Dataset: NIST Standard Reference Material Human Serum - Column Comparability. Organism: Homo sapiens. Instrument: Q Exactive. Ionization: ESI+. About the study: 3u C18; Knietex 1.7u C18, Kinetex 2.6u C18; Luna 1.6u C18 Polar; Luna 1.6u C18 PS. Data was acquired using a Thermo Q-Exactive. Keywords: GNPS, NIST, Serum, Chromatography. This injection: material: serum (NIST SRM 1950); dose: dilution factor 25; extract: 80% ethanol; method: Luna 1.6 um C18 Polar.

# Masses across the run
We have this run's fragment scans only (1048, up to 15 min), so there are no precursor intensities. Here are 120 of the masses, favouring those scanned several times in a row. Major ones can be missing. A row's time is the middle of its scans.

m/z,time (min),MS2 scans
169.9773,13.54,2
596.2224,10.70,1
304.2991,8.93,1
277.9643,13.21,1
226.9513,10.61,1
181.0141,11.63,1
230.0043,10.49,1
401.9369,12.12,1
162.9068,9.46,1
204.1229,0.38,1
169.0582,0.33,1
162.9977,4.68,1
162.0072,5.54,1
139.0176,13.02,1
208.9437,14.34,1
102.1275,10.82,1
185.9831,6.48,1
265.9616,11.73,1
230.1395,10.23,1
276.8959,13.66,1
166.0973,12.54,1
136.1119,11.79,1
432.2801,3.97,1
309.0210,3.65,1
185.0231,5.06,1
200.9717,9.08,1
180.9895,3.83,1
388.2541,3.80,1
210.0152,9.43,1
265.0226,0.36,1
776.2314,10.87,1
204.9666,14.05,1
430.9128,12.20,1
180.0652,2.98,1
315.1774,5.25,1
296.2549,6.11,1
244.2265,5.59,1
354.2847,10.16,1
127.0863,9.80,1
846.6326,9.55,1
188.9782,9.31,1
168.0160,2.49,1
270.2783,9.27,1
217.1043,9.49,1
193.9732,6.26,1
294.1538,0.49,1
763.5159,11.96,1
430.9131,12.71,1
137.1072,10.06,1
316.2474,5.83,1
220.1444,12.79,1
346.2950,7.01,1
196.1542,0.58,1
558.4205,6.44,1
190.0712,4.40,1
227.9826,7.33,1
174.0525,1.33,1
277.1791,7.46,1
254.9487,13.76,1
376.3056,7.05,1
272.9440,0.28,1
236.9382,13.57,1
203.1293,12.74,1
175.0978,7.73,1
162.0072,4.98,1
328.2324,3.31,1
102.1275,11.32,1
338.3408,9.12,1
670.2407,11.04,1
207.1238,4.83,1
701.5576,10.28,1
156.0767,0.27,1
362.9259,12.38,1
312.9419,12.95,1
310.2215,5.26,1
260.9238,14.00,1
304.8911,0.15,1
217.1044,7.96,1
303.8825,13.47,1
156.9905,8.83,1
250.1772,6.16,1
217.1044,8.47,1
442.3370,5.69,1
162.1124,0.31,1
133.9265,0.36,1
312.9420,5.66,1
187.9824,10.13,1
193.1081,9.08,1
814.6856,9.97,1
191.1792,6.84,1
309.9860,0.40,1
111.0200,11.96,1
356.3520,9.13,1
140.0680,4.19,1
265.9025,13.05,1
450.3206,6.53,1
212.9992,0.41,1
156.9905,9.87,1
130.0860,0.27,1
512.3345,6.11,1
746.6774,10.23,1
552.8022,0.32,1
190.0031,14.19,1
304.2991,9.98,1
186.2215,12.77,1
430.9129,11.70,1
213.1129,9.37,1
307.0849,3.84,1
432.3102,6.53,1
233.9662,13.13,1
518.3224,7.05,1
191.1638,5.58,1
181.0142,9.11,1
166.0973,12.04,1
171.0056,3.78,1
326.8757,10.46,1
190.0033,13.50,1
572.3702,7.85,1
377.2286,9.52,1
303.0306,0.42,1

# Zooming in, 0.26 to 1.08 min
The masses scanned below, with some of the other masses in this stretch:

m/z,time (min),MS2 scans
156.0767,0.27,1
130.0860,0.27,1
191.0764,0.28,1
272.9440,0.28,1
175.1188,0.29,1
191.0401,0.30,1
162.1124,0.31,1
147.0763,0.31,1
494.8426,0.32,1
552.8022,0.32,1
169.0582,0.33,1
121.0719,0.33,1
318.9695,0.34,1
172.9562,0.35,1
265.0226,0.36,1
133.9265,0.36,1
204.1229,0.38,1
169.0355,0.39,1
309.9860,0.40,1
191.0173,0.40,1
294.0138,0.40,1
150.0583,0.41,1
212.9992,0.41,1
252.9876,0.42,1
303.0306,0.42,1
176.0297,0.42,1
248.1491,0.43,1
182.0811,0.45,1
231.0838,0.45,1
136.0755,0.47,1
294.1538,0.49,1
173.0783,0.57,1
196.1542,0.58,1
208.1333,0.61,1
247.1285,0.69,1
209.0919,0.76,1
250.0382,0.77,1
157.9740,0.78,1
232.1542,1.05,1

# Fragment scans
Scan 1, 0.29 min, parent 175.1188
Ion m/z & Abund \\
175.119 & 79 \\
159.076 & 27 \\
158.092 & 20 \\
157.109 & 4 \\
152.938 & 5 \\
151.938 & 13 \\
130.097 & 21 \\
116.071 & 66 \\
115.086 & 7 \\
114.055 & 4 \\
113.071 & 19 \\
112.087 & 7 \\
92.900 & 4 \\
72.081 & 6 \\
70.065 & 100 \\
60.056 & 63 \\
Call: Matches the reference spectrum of Arginine. Formula C6H14N4O2, ion [M+H]+, structure N=C(N)NCCCC(N)C(=O)O.
Annotated peaks:
  70.065: C4H8N+
  72.081: C4H10N+
  112.087: C5H10N3+ (CH5NO2 lost)
  113.071: C5H9N2O+ (CH6N2O lost)
  115.086: C5H11N2O+ (CH4N2O lost)
  116.071: C5H10NO2+ (*CCCC(N)C(=O)O)
  130.097: C5H12N3O+ (CH3NO lost)
  157.109: C6H13N4O+ (H2O lost)
  158.092: C6H12N3O2+ (NH3 lost)
  175.119: C6H15N4O2+ (precursor)

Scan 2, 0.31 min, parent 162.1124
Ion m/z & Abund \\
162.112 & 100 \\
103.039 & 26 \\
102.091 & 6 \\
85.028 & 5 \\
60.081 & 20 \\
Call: The ion is C7H16NO3+.
Annotated peaks:
  60.081: C3H10N+
  85.028: C4H5O2+
  102.091: C5H12NO+ (C2H4O2 lost)
  103.039: C4H7O3+ (C3H9N lost)
  162.112: C7H16NO3+ (precursor)

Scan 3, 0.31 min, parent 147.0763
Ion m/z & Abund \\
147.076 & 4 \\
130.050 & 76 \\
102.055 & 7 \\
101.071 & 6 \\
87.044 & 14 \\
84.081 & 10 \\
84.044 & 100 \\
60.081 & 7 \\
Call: [M+H]+ of Glutamine (C5H10N2O3); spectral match. N=C(O)CCC(N)C(=O)O.
Annotated peaks:
  84.044: C4H6NO+ (CH5NO2 lost)
  101.071: C4H9N2O+ (CH2O2 lost)
  102.055: C4H8NO2+ (CH3NO lost)
  130.050: C5H8NO3+ (NH3 lost)
  147.076: C5H11N2O3+ (precursor)

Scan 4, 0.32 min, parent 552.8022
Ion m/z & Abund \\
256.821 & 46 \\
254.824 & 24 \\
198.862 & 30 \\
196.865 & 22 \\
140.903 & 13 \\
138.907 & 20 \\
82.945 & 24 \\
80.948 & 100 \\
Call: Reads as inorganic or metal-containing ion.

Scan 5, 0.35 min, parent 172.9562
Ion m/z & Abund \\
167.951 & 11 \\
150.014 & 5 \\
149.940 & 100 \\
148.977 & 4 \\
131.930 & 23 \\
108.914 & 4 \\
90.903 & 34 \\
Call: Reads as inorganic or metal-containing ion.

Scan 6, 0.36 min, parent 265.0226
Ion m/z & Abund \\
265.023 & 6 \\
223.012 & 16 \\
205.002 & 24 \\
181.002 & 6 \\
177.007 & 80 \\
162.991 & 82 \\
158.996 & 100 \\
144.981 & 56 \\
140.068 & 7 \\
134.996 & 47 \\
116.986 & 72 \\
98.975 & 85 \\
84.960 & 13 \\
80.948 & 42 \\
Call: Likely calcium adduct ion: CaC7H13O8+.

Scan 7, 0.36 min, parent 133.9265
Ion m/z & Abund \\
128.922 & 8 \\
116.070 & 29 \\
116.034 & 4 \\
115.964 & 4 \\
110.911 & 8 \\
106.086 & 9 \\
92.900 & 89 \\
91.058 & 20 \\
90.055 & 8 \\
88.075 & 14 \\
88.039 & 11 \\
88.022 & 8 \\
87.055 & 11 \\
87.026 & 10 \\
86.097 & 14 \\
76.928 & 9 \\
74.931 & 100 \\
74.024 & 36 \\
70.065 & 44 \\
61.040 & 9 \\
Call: Reads as inorganic or metal-containing ion. This scan alone may not settle the call.

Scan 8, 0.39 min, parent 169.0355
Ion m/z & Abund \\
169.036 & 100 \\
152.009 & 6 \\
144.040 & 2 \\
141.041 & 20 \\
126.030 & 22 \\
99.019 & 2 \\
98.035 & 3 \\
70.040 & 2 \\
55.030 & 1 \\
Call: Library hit: Uric acid; C5H4N4O3; [M+H]+; O=c1[nH]c(=O)c2[nH]c(=O)[nH]c2[nH]1.
Annotated peaks:
  98.035: C3H4N3O+ (C2HNO2 lost)
  99.019: C3H3N2O2+ (C2H2N2O lost)
  126.030: C4H4N3O2+ (HNCO lost)
  141.041: C4H5N4O2+ (CO lost)
  169.036: C5H5N4O3+ (precursor)

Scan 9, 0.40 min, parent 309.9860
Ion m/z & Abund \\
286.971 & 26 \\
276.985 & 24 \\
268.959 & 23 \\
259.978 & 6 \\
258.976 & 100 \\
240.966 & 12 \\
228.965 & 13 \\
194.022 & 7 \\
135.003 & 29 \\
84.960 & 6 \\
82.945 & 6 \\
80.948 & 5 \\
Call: Reads as inorganic or metal-containing ion.

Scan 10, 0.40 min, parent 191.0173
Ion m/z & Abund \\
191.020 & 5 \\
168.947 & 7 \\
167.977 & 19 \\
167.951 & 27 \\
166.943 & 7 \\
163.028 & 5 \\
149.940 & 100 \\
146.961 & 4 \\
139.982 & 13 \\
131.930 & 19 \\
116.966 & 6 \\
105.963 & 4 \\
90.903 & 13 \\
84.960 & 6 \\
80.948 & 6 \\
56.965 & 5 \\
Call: Comes out with scan 8, and together they fit one molecule, C5H4N4O3, as [M+H]+ there and [M+Na]+ here. The ion is then C5H4N4NaO3+.

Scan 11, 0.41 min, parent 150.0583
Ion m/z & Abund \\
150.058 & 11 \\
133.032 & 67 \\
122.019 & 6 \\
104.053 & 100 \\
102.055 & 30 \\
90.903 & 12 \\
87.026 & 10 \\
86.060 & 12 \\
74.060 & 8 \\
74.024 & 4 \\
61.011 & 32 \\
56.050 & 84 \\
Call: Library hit: Methionine; C5H11NO2S; [M+H]+; CSCCC(N)C(=O)O.
Annotated peaks:
  56.050: C3H6N+ (C2H6O2S lost)
  61.011: C2H5S+ (C3H7NO2 lost)
  74.024: C2H4NO2+ (C3H8S lost)
  74.060: C3H8NO+ (C2H4OS lost)
  87.026: C4H7S+ (CH5NO2 lost)
  102.055: C4H8NO2+ (CH4S lost)
  104.053: C4H10NS+ (CH2O2 lost)
  133.032: C5H9O2S+ (NH3 lost)
  150.058: C5H12NO2S+ (precursor)

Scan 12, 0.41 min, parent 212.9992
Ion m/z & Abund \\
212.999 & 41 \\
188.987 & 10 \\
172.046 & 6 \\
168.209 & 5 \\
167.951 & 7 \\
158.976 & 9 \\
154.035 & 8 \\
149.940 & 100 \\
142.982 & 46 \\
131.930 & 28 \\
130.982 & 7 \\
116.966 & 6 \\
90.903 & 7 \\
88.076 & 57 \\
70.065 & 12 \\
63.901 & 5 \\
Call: Elutes with scan 8, and the two masses fit one molecule, C5H4N4O3, as [M+H]+ there and [M+2Na-H]+ here. Going by this scan only: Reads as inorganic or metal-containing ion.

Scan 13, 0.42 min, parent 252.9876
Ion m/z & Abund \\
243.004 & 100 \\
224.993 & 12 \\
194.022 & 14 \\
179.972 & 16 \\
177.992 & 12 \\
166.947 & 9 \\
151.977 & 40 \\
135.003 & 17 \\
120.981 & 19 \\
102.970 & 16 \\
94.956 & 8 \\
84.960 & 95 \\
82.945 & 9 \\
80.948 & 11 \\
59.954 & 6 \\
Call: Reads as inorganic or metal-containing ion.

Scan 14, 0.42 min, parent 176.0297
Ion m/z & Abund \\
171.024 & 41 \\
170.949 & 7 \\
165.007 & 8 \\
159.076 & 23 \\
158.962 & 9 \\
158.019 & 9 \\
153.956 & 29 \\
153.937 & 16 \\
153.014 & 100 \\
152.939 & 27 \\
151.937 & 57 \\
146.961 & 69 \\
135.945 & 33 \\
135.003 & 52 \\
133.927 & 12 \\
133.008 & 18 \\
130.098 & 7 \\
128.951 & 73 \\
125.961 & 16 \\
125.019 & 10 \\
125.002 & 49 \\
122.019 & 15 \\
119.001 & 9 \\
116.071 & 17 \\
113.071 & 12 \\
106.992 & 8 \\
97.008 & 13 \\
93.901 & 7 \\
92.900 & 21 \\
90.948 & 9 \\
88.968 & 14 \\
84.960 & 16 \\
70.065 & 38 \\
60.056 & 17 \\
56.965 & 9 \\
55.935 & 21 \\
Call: Not annotated.

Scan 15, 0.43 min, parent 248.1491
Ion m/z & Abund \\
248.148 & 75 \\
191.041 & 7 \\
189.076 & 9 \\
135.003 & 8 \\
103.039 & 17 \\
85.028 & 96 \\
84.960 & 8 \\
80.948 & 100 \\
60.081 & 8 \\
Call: acylcarnitine; CAR 4:0;O; C11H21NO5; [M+H]+.
Annotated peaks:
  60.081: C3H10N+
  85.028: C4H5O2+
  103.039: C4H7O3+
  189.076: C8H13O5+ (C3H9N lost)
  248.148: C11H22NO5+ (precursor)

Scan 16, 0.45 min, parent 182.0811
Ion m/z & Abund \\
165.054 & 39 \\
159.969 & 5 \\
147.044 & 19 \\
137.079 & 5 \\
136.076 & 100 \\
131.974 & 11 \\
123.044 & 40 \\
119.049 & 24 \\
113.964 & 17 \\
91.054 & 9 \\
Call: Tyrosine, C9H11NO3, [M+H]+, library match (level 2). SMILES NC(Cc1ccc(O)cc1)C(=O)O.
Annotated peaks:
  91.054: C7H7+ (C2H5NO3 lost)
  119.049: C8H7O+ (CH5NO2 lost)
  123.044: C7H7O2+ (C2H5NO lost)
  136.076: C8H10NO+ (CH2O2 lost)
  147.044: C9H7O2+ (H2O + NH3 lost)
  165.054: C9H9O3+ (NH3 lost)

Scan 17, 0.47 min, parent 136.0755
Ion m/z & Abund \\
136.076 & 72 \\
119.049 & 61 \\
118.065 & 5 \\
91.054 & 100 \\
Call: The ion is C8H10NO+. Possibly formed in the source.
Annotated peaks:
  91.054: C7H7+ (CH3NO lost)
  118.065: C8H8N+ (H2O lost)
  119.049: C8H7O+ (NH3 lost)
  136.076: C8H10NO+ (precursor)

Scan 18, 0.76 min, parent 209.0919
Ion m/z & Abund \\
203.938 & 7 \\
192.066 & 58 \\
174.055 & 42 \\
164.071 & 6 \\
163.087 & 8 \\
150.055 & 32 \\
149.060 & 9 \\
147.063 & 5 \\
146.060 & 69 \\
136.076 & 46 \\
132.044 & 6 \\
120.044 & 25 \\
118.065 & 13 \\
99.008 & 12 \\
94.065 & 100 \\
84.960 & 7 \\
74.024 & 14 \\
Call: Neutral formula C10H12N2O3 ([M+H]+); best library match Kynurenine, SMILES O=C(O)C(N)CC(=O)c1ccccc1N.
Annotated peaks:
  74.024: C2H4NO2+
  94.065: C6H8N+ (*c1ccccc1N)
  99.008: C4H3O3+
  118.065: C8H8N+ (C2H5NO3 lost)
  120.044: C7H6NO+ (*C(=O)c1ccccc1N)
  132.044: C8H6NO+ (C2H7NO2 lost)
  136.076: C8H10NO+ (*CC(=O)c1ccccc1N)
  146.060: C9H8NO+ (CH5NO2 lost)
  150.055: C8H8NO2+ (C2H5NO lost)
  163.087: C9H11N2O+ (CH2O2 lost)
  164.071: C9H10NO2+ (CH3NO lost)
  174.055: C10H8NO2+ (H2O + NH3 lost)
  192.066: C10H10NO3+ (NH3 lost)

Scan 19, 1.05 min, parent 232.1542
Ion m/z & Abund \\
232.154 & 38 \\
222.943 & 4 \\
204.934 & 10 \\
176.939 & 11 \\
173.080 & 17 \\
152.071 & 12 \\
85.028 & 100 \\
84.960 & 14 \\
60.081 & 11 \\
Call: acylcarnitine; CAR 4:0; C11H21NO4; [M+H]+.
Annotated peaks:
  60.081: C3H10N+
  85.028: C4H5O2+
  152.071: C8H10NO2+
  173.080: C8H13O4+ (C3H9N lost)
  232.154: C11H22NO4+ (precursor)

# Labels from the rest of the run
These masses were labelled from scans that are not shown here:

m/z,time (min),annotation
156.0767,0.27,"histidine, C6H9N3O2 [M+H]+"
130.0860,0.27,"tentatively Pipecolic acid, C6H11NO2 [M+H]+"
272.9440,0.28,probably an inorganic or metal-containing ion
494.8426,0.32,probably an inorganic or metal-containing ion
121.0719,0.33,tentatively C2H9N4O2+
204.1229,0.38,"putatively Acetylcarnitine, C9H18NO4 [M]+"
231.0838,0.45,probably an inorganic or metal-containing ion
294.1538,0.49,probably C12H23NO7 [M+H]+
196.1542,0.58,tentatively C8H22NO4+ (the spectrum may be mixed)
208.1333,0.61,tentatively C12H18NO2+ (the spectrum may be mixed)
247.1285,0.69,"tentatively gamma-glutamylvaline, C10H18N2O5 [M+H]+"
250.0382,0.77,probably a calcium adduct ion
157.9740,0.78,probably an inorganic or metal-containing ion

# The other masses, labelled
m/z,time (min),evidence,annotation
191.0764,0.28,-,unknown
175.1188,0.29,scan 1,"putatively Arginine, C6H14N4O2 [M+H]+"
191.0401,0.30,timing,probably [M+2Na-H]+ of the molecule that gives 147.0763 (putatively Glutamine)
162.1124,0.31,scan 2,C7H16NO3+
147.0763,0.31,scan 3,"putatively Glutamine, C5H10N2O3 [M+H]+"
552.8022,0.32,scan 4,probably an inorganic or metal-containing ion
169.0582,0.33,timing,probably [M+Na]+ of the molecule that gives 147.0763 (putatively Glutamine)
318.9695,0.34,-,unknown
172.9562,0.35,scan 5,probably an inorganic or metal-containing ion
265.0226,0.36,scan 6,probably a calcium adduct ion
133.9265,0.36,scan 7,probably an inorganic or metal-containing ion
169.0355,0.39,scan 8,"putatively Uric acid, C5H4N4O3 [M+H]+"
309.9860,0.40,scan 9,probably an inorganic or metal-containing ion
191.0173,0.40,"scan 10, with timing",probably [M+Na]+ of the molecule that gives 169.0355 (putatively Uric acid)
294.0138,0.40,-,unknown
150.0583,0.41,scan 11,"putatively Methionine, C5H11NO2S [M+H]+"
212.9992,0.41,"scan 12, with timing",probably [M+2Na-H]+ of the molecule that gives 169.0355 (putatively Uric acid)
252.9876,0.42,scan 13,probably an inorganic or metal-containing ion
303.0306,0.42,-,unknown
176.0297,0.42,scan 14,unknown
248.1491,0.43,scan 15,"CAR 4:0;O, C11H21NO5 [M+H]+"
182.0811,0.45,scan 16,"putatively Tyrosine, C9H11NO3 [M+H]+"
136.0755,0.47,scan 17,C8H10NO+
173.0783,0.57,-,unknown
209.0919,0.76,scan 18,"putatively Kynurenine, C10H12N2O3 [M+H]+"
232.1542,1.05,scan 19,"CAR 4:0, C11H21NO4 [M+H]+"

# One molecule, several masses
- At 0.31 min, 3 masses probably come from one molecule, putatively Glutamine (C5H10N2O3): 147.0763 [M+H]+, 169.0582 [M+Na]+ and 191.0401 [M+2Na-H]+.
- At 0.39 min, 3 masses probably come from one molecule, putatively Uric acid (C5H4N4O3): 169.0355 [M+H]+, 191.0173 [M+Na]+ and 212.9992 [M+2Na-H]+.